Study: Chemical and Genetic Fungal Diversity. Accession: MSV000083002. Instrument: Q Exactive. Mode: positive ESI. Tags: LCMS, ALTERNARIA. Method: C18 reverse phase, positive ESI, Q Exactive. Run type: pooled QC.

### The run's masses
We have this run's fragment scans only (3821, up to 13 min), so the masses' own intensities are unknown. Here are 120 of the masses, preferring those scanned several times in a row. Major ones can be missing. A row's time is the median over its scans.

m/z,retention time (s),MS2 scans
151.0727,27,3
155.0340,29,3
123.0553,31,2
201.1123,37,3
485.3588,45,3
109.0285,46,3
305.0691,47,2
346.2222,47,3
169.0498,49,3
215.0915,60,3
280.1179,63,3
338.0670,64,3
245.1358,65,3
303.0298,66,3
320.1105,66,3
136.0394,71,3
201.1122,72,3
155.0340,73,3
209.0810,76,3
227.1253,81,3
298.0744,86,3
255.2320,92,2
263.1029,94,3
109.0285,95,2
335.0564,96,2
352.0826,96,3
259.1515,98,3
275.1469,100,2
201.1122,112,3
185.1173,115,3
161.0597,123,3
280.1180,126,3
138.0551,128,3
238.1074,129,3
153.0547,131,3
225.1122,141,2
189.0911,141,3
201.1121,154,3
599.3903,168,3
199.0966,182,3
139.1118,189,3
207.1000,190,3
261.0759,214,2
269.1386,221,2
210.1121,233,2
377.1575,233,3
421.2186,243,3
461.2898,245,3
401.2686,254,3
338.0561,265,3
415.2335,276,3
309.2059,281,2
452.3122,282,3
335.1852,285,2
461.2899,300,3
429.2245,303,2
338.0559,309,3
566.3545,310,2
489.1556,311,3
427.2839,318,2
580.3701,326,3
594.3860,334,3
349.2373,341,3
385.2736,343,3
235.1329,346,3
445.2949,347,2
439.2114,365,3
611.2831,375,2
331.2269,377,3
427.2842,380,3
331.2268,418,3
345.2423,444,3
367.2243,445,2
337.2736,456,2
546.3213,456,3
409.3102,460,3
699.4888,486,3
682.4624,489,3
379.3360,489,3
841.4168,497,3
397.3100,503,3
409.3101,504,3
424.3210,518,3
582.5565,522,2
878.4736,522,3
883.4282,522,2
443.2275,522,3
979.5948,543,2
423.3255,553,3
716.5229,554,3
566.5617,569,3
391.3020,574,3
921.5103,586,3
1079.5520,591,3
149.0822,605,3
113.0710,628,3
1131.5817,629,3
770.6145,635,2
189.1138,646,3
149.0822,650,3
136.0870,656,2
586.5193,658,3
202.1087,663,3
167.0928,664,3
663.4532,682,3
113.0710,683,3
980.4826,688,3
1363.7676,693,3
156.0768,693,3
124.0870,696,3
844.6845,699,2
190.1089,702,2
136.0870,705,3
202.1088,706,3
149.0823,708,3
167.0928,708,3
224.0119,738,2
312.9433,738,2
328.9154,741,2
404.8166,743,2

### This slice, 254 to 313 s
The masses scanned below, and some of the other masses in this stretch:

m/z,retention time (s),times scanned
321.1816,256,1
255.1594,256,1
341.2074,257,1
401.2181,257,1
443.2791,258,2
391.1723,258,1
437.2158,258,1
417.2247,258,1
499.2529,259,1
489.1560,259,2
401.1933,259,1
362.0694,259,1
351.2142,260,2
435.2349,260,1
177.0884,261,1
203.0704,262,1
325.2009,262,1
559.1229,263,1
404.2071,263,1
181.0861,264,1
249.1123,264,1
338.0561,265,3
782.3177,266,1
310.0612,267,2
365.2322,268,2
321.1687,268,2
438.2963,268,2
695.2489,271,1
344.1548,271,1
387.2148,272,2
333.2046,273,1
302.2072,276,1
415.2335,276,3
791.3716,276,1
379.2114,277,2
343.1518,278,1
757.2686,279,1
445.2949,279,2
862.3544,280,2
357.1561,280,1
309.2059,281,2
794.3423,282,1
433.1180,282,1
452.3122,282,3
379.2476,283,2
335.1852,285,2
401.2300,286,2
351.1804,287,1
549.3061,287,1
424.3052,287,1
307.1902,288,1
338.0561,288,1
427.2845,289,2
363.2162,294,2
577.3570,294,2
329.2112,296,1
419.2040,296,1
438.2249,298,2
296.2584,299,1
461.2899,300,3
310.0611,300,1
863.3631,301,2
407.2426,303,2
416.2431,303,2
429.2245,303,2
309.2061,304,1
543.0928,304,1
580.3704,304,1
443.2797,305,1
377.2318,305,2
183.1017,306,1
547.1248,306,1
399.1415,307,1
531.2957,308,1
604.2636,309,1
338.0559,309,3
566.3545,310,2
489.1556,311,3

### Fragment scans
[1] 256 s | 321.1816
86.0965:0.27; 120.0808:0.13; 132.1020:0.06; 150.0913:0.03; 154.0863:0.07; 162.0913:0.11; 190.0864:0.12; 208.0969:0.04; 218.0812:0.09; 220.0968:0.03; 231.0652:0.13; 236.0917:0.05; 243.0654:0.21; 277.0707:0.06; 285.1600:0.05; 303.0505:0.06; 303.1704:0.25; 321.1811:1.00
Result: C17H25N2O4+; most likely C17H24N2O4 as [M+H]+. No structure assigned. This scan alone may not settle the call.
Possible structures for C17H24N2O4 [M+H]+ (probability):
0.32 CC(=O)NC(Cc1ccccc1)C(=O)NC(CC(C)C)C(=O)O
0.06 CC(=O)NC(CC(C)C)C(=O)NC(Cc1ccccc1)C(=O)O
0.62 not listed
Peak assignments:
86.0965: C5H12N+
120.0808: C8H10N+
132.1020: C6H14NO2+
150.0913: C9H12NO+
154.0863: C8H12NO2+
162.0913: C10H12NO+
190.0864: C11H12NO2+
208.0969: C11H14NO3+
218.0812: C12H12NO3+
220.0968: C12H14NO3+
236.0917: C12H14NO4+ (loss of C5H11N)
285.1600: C17H21N2O2+ (loss of 2 H2O)
303.1704: C17H23N2O3+ (loss of H2O)
321.1811: precursor

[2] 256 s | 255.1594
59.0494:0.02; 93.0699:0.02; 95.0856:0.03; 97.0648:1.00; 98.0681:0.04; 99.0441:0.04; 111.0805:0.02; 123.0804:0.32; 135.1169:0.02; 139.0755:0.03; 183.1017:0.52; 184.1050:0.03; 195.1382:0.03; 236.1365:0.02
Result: C14H23O4+; most likely C14H22O4 as [M+H]+. No structure assigned.
Peak assignments:
97.0648: C6H9O+
99.0441: C5H7O2+
123.0804: C8H11O+
183.1017: C10H15O3+ (loss of C4H8O)

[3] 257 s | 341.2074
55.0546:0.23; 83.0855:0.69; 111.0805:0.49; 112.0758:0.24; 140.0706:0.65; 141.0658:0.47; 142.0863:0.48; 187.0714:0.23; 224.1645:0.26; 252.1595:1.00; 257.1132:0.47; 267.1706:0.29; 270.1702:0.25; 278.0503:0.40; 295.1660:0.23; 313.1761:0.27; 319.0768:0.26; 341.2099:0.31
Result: Ion formula probably C20H30NaO3+. May be an in-source fragment. Much of the strong signal is not assigned to this ion.

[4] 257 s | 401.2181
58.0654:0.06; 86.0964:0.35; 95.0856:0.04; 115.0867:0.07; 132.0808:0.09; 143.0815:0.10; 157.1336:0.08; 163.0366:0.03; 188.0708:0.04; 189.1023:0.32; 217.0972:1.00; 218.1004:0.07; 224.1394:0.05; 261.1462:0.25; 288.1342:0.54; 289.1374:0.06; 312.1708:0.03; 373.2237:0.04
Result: Tentatively CC(C)CC1NC(=O)C(C)NC(=O)CNC(=O)C(=Cc2ccccc2)N(C)C1=O or a related isomer (C21H28N4O4, [M+H]+). Likely class: Carboxylic acids and derivatives.
Possible structures for C21H28N4O4 [M+H]+ (probability):
0.22 CC(C)CC1NC(=O)C(C)NC(=O)CNC(=O)C(=Cc2ccccc2)N(C)C1=O
0.03 CCC(C)C1NC(=O)C(C)NC(=O)CNC(=O)C(=Cc2ccccc2)N(C)C1=O (in silico)
0.75 not listed
Peak assignments:
58.0654: C3H8N+
86.0964: C5H12N+
115.0867: C5H11N2O+
132.0808: C9H10N+
143.0815: C6H11N2O2+
157.1336: C8H17N2O+
189.1023: C11H13N2O+
217.0972: C12H13N2O2+
224.1394: C11H18N3O2+
288.1342: C15H18N3O3+

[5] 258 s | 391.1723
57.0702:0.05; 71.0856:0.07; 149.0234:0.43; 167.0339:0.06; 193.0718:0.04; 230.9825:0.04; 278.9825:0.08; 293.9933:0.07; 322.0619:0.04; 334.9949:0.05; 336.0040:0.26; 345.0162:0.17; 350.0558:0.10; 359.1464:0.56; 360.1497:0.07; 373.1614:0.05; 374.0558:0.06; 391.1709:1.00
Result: C19H28NaO7+; most likely C19H28O7 as [M+Na]+. No structure assigned.
Peak assignments:
57.0702: C4H9+
71.0856: C5H11+
149.0234: C8H5O3+
167.0339: C8H7O4+
359.1464: C18H24NaO6+ (loss of CH4O)
373.1614: C19H26NaO6+ (loss of H2O)
391.1709: precursor

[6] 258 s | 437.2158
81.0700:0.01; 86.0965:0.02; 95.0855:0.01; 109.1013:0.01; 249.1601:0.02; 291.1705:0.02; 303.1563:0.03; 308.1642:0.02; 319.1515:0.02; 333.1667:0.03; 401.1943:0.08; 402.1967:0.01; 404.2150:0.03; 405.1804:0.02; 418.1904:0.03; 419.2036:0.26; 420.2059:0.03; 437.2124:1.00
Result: C21H34NaO8+; most likely C21H34O8 as [M+Na]+. No structure assigned.
Possible structures for C21H34O8 [M+Na]+ (probability):
0.21 CCCCCC(C=CC=CC=CC1CC(C(CCCC(=O)OC)OO)OO1)OO
0.79 not listed
Peak assignments:
81.0700: C6H9+
95.0855: C7H11+
109.1013: C8H13+
303.1563: C16H24NaO4+
319.1515: C16H24NaO5+
333.1667: C17H26NaO5+
419.2036: C21H32NaO7+ (loss of H2O)
437.2124: precursor

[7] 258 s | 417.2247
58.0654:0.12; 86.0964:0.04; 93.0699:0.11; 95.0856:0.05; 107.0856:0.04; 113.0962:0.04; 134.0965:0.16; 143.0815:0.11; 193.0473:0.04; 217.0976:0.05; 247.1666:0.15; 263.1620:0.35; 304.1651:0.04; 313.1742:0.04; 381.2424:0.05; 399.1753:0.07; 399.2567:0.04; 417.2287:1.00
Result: Fragments with one fitting formula: 143.0815 C6H11N2O2+, 134.0965 C9H12N+, 113.0962 C7H13O+, 107.0856 C8H11+, 95.0856 C7H11+, 93.0699 C7H9+, 86.0964 C5H12N+, 58.0654 C3H8N+. Tentative formulas, best first: C20H29N6O4+ 0.19.

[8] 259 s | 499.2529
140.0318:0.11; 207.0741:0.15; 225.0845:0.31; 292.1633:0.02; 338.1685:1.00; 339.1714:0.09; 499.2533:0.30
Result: Ion formula probably C24H36N4NaO6+.
Peak assignments:
140.0318: C4H7NNaO3+
207.0741: C8H12N2NaO3+
225.0845: C8H14N2NaO4+
338.1685: C14H25N3NaO5+
499.2533: precursor

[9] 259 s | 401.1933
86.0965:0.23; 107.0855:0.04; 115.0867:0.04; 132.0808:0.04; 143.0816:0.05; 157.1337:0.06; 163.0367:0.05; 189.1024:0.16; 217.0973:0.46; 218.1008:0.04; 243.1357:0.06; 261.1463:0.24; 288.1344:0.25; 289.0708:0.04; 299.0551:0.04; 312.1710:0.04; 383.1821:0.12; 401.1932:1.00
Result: Neutral losses: H2O to 383.1821. Tentative formulas, best first: C19H25N6O4+ 0.71. Top candidate: [M+H]+ of C19H24N6O4. Under C19H25N6O4+: assigned product ions: 383.1821 C19H23N6O3+, 312.1710 C18H22N3O2+, 288.1344 C15H18N3O3+, 261.1463 C12H17N6O+, 243.1357 C12H15N6+, 217.0973 C12H13N2O2+, 189.1024 C11H13N2O+, 157.1337 C8H17N2O+, 143.0816 C6H11N2O2+, 132.0808 C9H10N+, 115.0867 C5H11N2O+, 107.0855 C8H11+, 86.0965 C5H12N+.

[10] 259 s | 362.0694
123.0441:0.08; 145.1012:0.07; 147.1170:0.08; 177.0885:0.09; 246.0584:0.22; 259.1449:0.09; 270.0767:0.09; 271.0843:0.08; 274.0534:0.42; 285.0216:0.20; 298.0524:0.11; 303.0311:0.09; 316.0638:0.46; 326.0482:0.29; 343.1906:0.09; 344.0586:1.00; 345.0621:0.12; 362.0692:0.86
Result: Reads as iron adduct ion (FeC16H20NO5+).

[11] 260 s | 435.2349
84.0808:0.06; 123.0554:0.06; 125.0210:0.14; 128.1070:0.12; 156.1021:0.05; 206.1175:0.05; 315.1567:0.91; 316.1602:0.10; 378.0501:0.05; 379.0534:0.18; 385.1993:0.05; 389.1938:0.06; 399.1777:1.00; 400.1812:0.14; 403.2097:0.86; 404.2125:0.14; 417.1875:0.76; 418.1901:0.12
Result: Neutral losses: CH4O to 403.2097. Fragments with one fitting formula: 128.1070 C7H14NO+, 123.0554 C6H7N2O+, 84.0808 C5H10N+.

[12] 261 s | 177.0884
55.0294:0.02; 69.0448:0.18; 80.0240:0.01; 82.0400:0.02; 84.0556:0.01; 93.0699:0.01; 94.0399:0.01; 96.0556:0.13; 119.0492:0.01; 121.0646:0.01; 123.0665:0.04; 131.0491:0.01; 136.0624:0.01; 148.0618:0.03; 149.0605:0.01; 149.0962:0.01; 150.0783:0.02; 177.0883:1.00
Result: C7H9N6+; most likely C7H8N6 as [M+H]+. No structure assigned.
Peak assignments:
55.0294: C2H3N2+
69.0448: C3H5N2+
80.0240: C3H2N3+ (loss of C4H7N3)
82.0400: C3H4N3+ (loss of C4H5N3)
84.0556: C3H6N3+ (loss of C4H3N3)
94.0399: C4H4N3+ (loss of C3H5N3)
96.0556: C4H6N3+ (loss of C3H3N3)
123.0665: C5H7N4+ (loss of C2H2N2)
136.0624: C5H6N5+ (loss of C2H3N)
148.0618: C6H6N5+ (loss of CH3N)
150.0783: C6H8N5+ (loss of HCN)
177.0883: precursor

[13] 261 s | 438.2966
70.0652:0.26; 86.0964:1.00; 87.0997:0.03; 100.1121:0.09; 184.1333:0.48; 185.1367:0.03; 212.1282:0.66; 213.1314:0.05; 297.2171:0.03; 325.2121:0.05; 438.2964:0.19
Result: C23H40N3O5+; most likely C23H39N3O5 as [M+H]+. No structure assigned. Likely class: Peptidomimetics.
Peak assignments:
70.0652: C4H8N+
86.0964: C5H12N+
100.1121: C6H14N+
184.1333: C10H18NO2+
212.1282: C11H18NO3+
325.2121: C17H29N2O4+
438.2964: precursor

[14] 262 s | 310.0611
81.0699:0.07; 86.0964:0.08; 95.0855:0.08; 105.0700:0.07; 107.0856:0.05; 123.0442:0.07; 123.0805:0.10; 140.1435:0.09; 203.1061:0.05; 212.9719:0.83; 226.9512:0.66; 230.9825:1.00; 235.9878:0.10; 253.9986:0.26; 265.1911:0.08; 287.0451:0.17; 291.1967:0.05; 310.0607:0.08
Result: Reads as inorganic or metal-containing ion. This scan alone may not settle the call.

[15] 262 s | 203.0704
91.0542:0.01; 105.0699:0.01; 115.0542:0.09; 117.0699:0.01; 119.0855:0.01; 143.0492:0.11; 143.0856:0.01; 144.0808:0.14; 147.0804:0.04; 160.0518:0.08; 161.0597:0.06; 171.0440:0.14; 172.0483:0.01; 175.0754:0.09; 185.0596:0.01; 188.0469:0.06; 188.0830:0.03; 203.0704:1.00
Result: Ion formula C12H11O3+; adduct and structure open.
Peak assignments:
91.0542: C7H7+
105.0699: C8H9+ (loss of C4H2O3)
115.0542: C9H7+ (loss of C3H4O3)
117.0699: C9H9+ (loss of C3H2O3)
119.0855: C9H11+ (loss of C3O3)
143.0492: C10H7O+ (loss of C2H4O2)
147.0804: C10H11O+ (loss of C2O2)
160.0518: C10H8O2+•
161.0597: C10H9O2+ (loss of C2H2O)
171.0440: C11H7O2+ (loss of CH4O)
175.0754: C11H11O2+ (loss of CO)
185.0596: C12H9O2+ (loss of H2O)
188.0469: C11H8O3+•
203.0704: precursor

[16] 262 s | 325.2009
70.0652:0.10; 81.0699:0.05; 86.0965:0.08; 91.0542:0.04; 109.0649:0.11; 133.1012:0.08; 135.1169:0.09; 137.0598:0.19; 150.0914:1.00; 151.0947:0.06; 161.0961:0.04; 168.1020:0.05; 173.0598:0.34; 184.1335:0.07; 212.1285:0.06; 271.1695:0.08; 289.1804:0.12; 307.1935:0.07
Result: Ion formula probably C18H29O5+.

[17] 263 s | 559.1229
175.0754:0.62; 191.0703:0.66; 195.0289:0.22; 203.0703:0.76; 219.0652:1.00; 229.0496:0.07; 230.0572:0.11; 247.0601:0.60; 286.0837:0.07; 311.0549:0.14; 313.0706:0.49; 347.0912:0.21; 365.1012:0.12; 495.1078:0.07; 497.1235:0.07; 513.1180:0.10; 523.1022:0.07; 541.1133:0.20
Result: C30H23O11+; most likely C30H22O11 as [M+H]+. No structure assigned.
Peak assignments:
175.0754: C11H11O2+
191.0703: C11H11O3+
195.0289: C9H7O5+
203.0703: C12H11O3+
219.0652: C12H11O4+
229.0496: C13H9O4+
230.0572: C13H10O4+•
247.0601: C13H11O5+
311.0549: C17H11O6+
313.0706: C17H13O6+
347.0912: C21H15O5+
365.1012: C21H17O6+
495.1078: C29H19O8+ (loss of CH2O2 + H2O)
497.1235: C29H21O8+ (loss of CH2O3)
513.1180: C29H21O9+ (loss of CH2O2)
523.1022: C30H19O9+ (loss of 2 H2O)
541.1133: C30H21O10+ (loss of H2O)

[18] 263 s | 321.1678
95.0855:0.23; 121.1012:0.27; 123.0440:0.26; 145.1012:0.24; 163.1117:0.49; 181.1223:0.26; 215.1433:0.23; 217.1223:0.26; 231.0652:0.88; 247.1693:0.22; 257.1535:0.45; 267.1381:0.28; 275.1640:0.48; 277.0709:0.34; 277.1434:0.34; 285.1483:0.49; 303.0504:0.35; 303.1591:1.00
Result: Fragments with one fitting formula: 163.1117 C11H15O+, 145.1012 C11H13+, 123.0440 C7H7O2+, 121.1012 C9H13+, 95.0855 C7H11+.

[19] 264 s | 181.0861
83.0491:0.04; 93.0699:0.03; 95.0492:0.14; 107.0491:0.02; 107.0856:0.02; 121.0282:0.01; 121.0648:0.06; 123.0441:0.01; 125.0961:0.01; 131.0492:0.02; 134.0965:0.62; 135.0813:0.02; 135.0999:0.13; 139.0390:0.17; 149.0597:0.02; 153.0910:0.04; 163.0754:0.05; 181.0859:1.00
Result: C10H13O3+; most likely C10H12O3 as [M+H]+. No structure assigned.

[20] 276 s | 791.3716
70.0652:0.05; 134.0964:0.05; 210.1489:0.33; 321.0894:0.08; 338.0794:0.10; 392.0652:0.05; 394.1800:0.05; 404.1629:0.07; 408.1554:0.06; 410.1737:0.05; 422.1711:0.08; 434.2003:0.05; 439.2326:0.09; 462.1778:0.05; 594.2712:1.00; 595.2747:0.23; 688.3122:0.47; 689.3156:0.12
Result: Fragments with one fitting formula: 134.0964 C9H12N+, 70.0652 C4H8N+.

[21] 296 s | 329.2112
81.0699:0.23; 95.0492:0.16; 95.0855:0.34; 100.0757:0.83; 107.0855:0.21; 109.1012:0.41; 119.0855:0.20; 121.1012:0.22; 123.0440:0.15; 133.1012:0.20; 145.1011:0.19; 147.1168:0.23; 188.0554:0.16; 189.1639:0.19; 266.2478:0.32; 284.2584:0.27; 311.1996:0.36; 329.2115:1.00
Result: Ion formula C21H29O3+; adduct and structure open.
Peak assignments:
81.0699: C6H9+
95.0492: C6H7O+
95.0855: C7H11+
107.0855: C8H11+
109.1012: C8H13+
119.0855: C9H11+
121.1012: C9H13+
123.0440: C7H7O2+
133.1012: C10H13+
145.1011: C11H13+
147.1168: C11H15+
189.1639: C14H21+
311.1996: C21H27O2+ (loss of H2O)
329.2115: precursor

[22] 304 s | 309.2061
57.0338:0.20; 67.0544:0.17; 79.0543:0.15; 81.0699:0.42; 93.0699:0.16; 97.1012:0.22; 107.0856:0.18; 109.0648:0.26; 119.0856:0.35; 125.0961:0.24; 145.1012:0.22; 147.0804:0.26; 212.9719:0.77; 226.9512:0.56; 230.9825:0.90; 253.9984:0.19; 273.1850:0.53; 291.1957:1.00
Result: Ion formula C18H29O4+; adduct and structure open.
Peak assignments:
57.0338: C3H5O+
67.0544: C5H7+
79.0543: C6H7+
81.0699: C6H9+
93.0699: C7H9+
97.1012: C7H13+
107.0856: C8H11+
109.0648: C7H9O+
119.0856: C9H11+
125.0961: C8H13O+
145.1012: C11H13+
147.0804: C10H11O+
273.1850: C18H25O2+ (loss of 2 H2O)
291.1957: C18H27O3+ (loss of H2O)

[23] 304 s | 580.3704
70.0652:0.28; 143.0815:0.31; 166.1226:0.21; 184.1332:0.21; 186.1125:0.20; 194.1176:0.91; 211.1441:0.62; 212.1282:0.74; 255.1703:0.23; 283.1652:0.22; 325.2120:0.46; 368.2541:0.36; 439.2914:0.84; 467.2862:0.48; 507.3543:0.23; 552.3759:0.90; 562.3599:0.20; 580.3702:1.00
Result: C29H50N5O7+; most likely C29H49N5O7 as [M+H]+. No structure assigned. Likely class: Peptidomimetics.
Peak assignments:
70.0652: C4H8N+
143.0815: C6H11N2O2+
166.1226: C10H16NO+
184.1332: C10H18NO2+
186.1125: C9H16NO3+
194.1176: C11H16NO2+
211.1441: C11H19N2O2+
212.1282: C11H18NO3+
255.1703: C13H23N2O3+
283.1652: C14H23N2O4+
325.2120: C17H29N2O4+
368.2541: C19H34N3O4+
439.2914: C22H39N4O5+
467.2862: C23H39N4O6+
507.3543: C27H47N4O5+ (loss of C2H3NO2)
552.3759: C28H50N5O6+ (loss of CO)
562.3599: C29H48N5O6+ (loss of H2O)
580.3702: precursor

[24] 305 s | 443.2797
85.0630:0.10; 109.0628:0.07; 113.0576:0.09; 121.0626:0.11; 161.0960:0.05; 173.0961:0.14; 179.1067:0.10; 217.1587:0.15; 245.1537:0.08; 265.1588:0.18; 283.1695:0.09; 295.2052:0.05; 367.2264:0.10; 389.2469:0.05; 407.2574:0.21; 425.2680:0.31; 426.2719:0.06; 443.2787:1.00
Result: Ion formula C27H39O5+; adduct and structure open.
Peak assignments:
161.0960: C11H13O+
173.0961: C12H13O+
179.1067: C11H15O2+
217.1587: C15H21O+
245.1537: C16H21O2+
265.1588: C19H21O+
283.1695: C19H23O2+
295.2052: C21H27O+
367.2264: C24H31O3+ (loss of C3H8O2)
389.2469: C27H33O2+ (loss of 3 H2O)
407.2574: C27H35O3+ (loss of 2 H2O)
425.2680: C27H37O4+ (loss of H2O)
443.2787: precursor

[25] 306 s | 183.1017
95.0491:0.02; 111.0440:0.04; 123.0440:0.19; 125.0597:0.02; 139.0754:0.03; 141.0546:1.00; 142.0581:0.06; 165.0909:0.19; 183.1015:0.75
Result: C10H15O3+; most likely C10H14O3 as [M+H]+. No structure assigned.
Possible structures for C10H14O3 [M+H]+ (probability):
0.06 CC1CCC2=C(CC(O)CC2=O)O1 (in silico)
0.06 CC1CCC2=C(O1)C(O)CCC2=O (in silico)
0.03 CC(C)C1CC2=C(OCCO2)C1=O
0.03 Phomopone A, CC1CCC2=C(CCC(O)C2=O)O1
0.03 CC1CC(O)C2=C(CCCC2=O)O1 (in silico)
0.79 not listed
Peak assignments:
123.0440: C7H7O2+ (loss of C3H8O)
141.0546: C7H9O3+ (loss of C3H6)
165.0909: C10H13O2+ (loss of H2O)
183.1015: precursor

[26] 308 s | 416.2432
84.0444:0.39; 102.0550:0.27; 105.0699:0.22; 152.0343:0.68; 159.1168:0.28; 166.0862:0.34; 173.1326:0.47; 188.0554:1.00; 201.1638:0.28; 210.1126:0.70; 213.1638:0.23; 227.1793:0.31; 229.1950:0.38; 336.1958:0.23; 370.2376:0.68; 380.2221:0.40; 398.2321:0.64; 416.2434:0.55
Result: C24H34NO5+; most likely C24H33NO5 as [M+H]+. No structure assigned.
Peak assignments:
84.0444: C4H6NO+
102.0550: C4H8NO2+
105.0699: C8H9+
152.0343: C7H6NO3+
159.1168: C12H15+
166.0862: C9H12NO2+
173.1326: C13H17+
188.0554: C7H10NO5+
201.1638: C15H21+
210.1126: C11H16NO3+
213.1638: C16H21+
227.1793: C17H23+
229.1950: C17H25+
336.1958: C22H26NO2+
370.2376: C23H32NO3+ (loss of CH2O2)
380.2221: C24H30NO3+ (loss of 2 H2O)
398.2321: C24H32NO4+ (loss of H2O)
416.2434: precursor

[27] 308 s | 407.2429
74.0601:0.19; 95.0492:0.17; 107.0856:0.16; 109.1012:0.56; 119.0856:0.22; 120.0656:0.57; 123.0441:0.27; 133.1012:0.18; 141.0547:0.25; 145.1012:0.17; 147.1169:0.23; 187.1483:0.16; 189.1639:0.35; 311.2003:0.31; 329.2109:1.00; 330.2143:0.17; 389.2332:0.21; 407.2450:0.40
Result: C23H35O6+; most likely C23H34O6 as [M+H]+. No structure assigned.
Peak assignments:
95.0492: C6H7O+
107.0856: C8H11+
109.1012: C8H13+
119.0856: C9H11+
123.0441: C7H7O2+
133.1012: C10H13+
141.0547: C7H9O3+
145.1012: C11H13+
147.1169: C11H15+
187.1483: C14H19+
189.1639: C14H21+
311.2003: C21H27O2+
329.2109: C21H29O3+ (loss of C2H6O3)
389.2332: C23H33O5+ (loss of H2O)
407.2450: precursor

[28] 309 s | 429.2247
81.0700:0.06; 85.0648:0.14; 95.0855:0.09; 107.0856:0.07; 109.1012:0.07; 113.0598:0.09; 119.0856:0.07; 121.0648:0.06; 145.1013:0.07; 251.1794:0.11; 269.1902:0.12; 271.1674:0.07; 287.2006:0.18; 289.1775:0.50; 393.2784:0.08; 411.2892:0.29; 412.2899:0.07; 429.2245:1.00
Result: Elutes with scan 27, and together they fit one molecule, C23H34O6, as [M+H]+ there and [M+Na]+ here. That would make the ion C23H34NaO6+.
Peak assignments:
81.0700: C6H9+
85.0648: C5H9O+
95.0855: C7H11+
107.0856: C8H11+
109.1012: C8H13+
113.0598: C6H9O2+
119.0856: C9H11+
121.0648: C8H9O+
145.1013: C11H13+
251.1794: C19H23+
269.1902: C19H25O+
271.1674: C16H24NaO2+
287.2006: C19H27O2+
289.1775: C16H26NaO3+
429.2245: precursor

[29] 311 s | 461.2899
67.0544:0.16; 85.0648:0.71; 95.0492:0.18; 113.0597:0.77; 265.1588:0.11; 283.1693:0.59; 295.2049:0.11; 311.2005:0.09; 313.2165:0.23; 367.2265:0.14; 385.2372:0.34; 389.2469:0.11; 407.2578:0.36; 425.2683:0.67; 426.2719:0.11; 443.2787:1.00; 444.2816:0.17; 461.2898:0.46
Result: Ion formula C27H41O6+; adduct and structure open.
Peak assignments:
67.0544: C5H7+
85.0648: C5H9O+
95.0492: C6H7O+
113.0597: C6H9O2+
283.1693: C19H23O2+
295.2049: C21H27O+
311.2005: C21H27O2+
313.2165: C21H29O2+
367.2265: C24H31O3+
385.2372: C24H33O4+ (loss of C3H8O2)
389.2469: C27H33O2+
407.2578: C27H35O3+ (loss of 3 H2O)
425.2683: C27H37O4+ (loss of 2 H2O)
443.2787: C27H39O5+ (loss of H2O)
461.2898: precursor

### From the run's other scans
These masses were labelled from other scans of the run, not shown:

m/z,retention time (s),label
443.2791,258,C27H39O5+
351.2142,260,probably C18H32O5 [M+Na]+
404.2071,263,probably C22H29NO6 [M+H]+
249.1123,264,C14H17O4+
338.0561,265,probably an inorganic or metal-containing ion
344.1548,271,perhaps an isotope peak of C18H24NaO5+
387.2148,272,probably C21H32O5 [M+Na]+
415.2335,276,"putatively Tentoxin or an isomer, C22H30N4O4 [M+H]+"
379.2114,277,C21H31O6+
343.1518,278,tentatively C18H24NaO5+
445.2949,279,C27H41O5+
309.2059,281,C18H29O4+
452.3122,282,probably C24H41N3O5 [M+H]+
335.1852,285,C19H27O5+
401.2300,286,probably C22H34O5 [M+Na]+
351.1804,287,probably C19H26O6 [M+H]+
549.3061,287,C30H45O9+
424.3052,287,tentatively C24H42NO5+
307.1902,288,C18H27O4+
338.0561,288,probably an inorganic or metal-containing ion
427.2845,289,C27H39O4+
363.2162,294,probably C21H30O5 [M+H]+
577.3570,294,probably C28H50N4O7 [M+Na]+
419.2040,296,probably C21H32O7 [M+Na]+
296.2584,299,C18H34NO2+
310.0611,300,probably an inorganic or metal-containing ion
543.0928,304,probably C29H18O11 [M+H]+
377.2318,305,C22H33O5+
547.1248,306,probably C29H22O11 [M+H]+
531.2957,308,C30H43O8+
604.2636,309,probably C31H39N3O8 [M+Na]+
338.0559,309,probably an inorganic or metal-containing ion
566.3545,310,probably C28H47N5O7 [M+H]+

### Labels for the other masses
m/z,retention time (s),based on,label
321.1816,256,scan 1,probably C17H24N2O4 [M+H]+
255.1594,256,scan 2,probably C14H22O4 [M+H]+
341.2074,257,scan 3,tentatively C20H30NaO3+ (the spectrum may be mixed)
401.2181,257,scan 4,"tentatively CC(C)CC1NC(=O)C(C)NC(=O)CNC(=O)C(=Cc2ccccc2)N(C)C1=O or an isomer, C21H28N4O4 [M+H]+"
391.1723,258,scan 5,probably C19H28O7 [M+Na]+
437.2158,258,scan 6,probably C21H34O8 [M+Na]+
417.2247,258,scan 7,no label
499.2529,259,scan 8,tentatively C24H36N4NaO6+
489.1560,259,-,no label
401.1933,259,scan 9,no label
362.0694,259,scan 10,probably an iron adduct ion
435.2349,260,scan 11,no label
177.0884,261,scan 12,probably C7H8N6 [M+H]+
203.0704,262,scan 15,C12H11O3+
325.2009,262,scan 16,tentatively C18H29O5+
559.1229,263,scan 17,probably C30H22O11 [M+H]+
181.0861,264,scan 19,probably C10H12O3 [M+H]+
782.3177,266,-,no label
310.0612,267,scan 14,probably an inorganic or metal-containing ion
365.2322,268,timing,probably [M+H]+ of the molecule that gives 387.2148 (C21H32O5)
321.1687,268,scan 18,no label
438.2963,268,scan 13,probably C23H39N3O5 [M+H]+
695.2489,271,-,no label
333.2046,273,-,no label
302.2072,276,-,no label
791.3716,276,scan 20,no label
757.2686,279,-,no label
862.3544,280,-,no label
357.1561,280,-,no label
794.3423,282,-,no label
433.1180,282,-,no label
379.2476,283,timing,probably [M+H]+ of the molecule that gives 401.2300 (C22H34O5)
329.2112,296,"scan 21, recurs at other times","C21H29O3+ (perhaps background, or a peak's tail)"
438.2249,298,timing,probably [M+Na]+ of the molecule that gives 416.2431 (C24H33NO5)
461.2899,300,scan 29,C27H41O6+
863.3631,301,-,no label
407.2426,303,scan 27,probably C23H34O6 [M+H]+
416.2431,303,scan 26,probably C24H33NO5 [M+H]+
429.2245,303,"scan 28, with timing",probably [M+Na]+ of the molecule that gives 407.2426 (C23H34O6)
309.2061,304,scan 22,C18H29O4+
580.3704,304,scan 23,probably C29H49N5O7 [M+H]+
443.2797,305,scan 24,C27H39O5+
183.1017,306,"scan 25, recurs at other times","probably C10H14O3 [M+H]+ (perhaps background, or a peak's tail)"
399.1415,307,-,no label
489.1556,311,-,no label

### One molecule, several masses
- At 272 s, 2 masses probably come from one molecule, C21H32O5: 387.2148 [M+Na]+ and 365.2322 [M+H]+.
- At 286 s, 2 masses probably come from one molecule, C22H34O5: 401.2300 [M+Na]+ and 379.2476 [M+H]+.
- At 303 s, 2 masses probably come from one molecule, C23H34O6: 407.2426 [M+H]+ and 429.2245 [M+Na]+.
- At 303 s, 2 masses probably come from one molecule, C24H33NO5: 416.2431 [M+H]+ and 438.2249 [M+Na]+.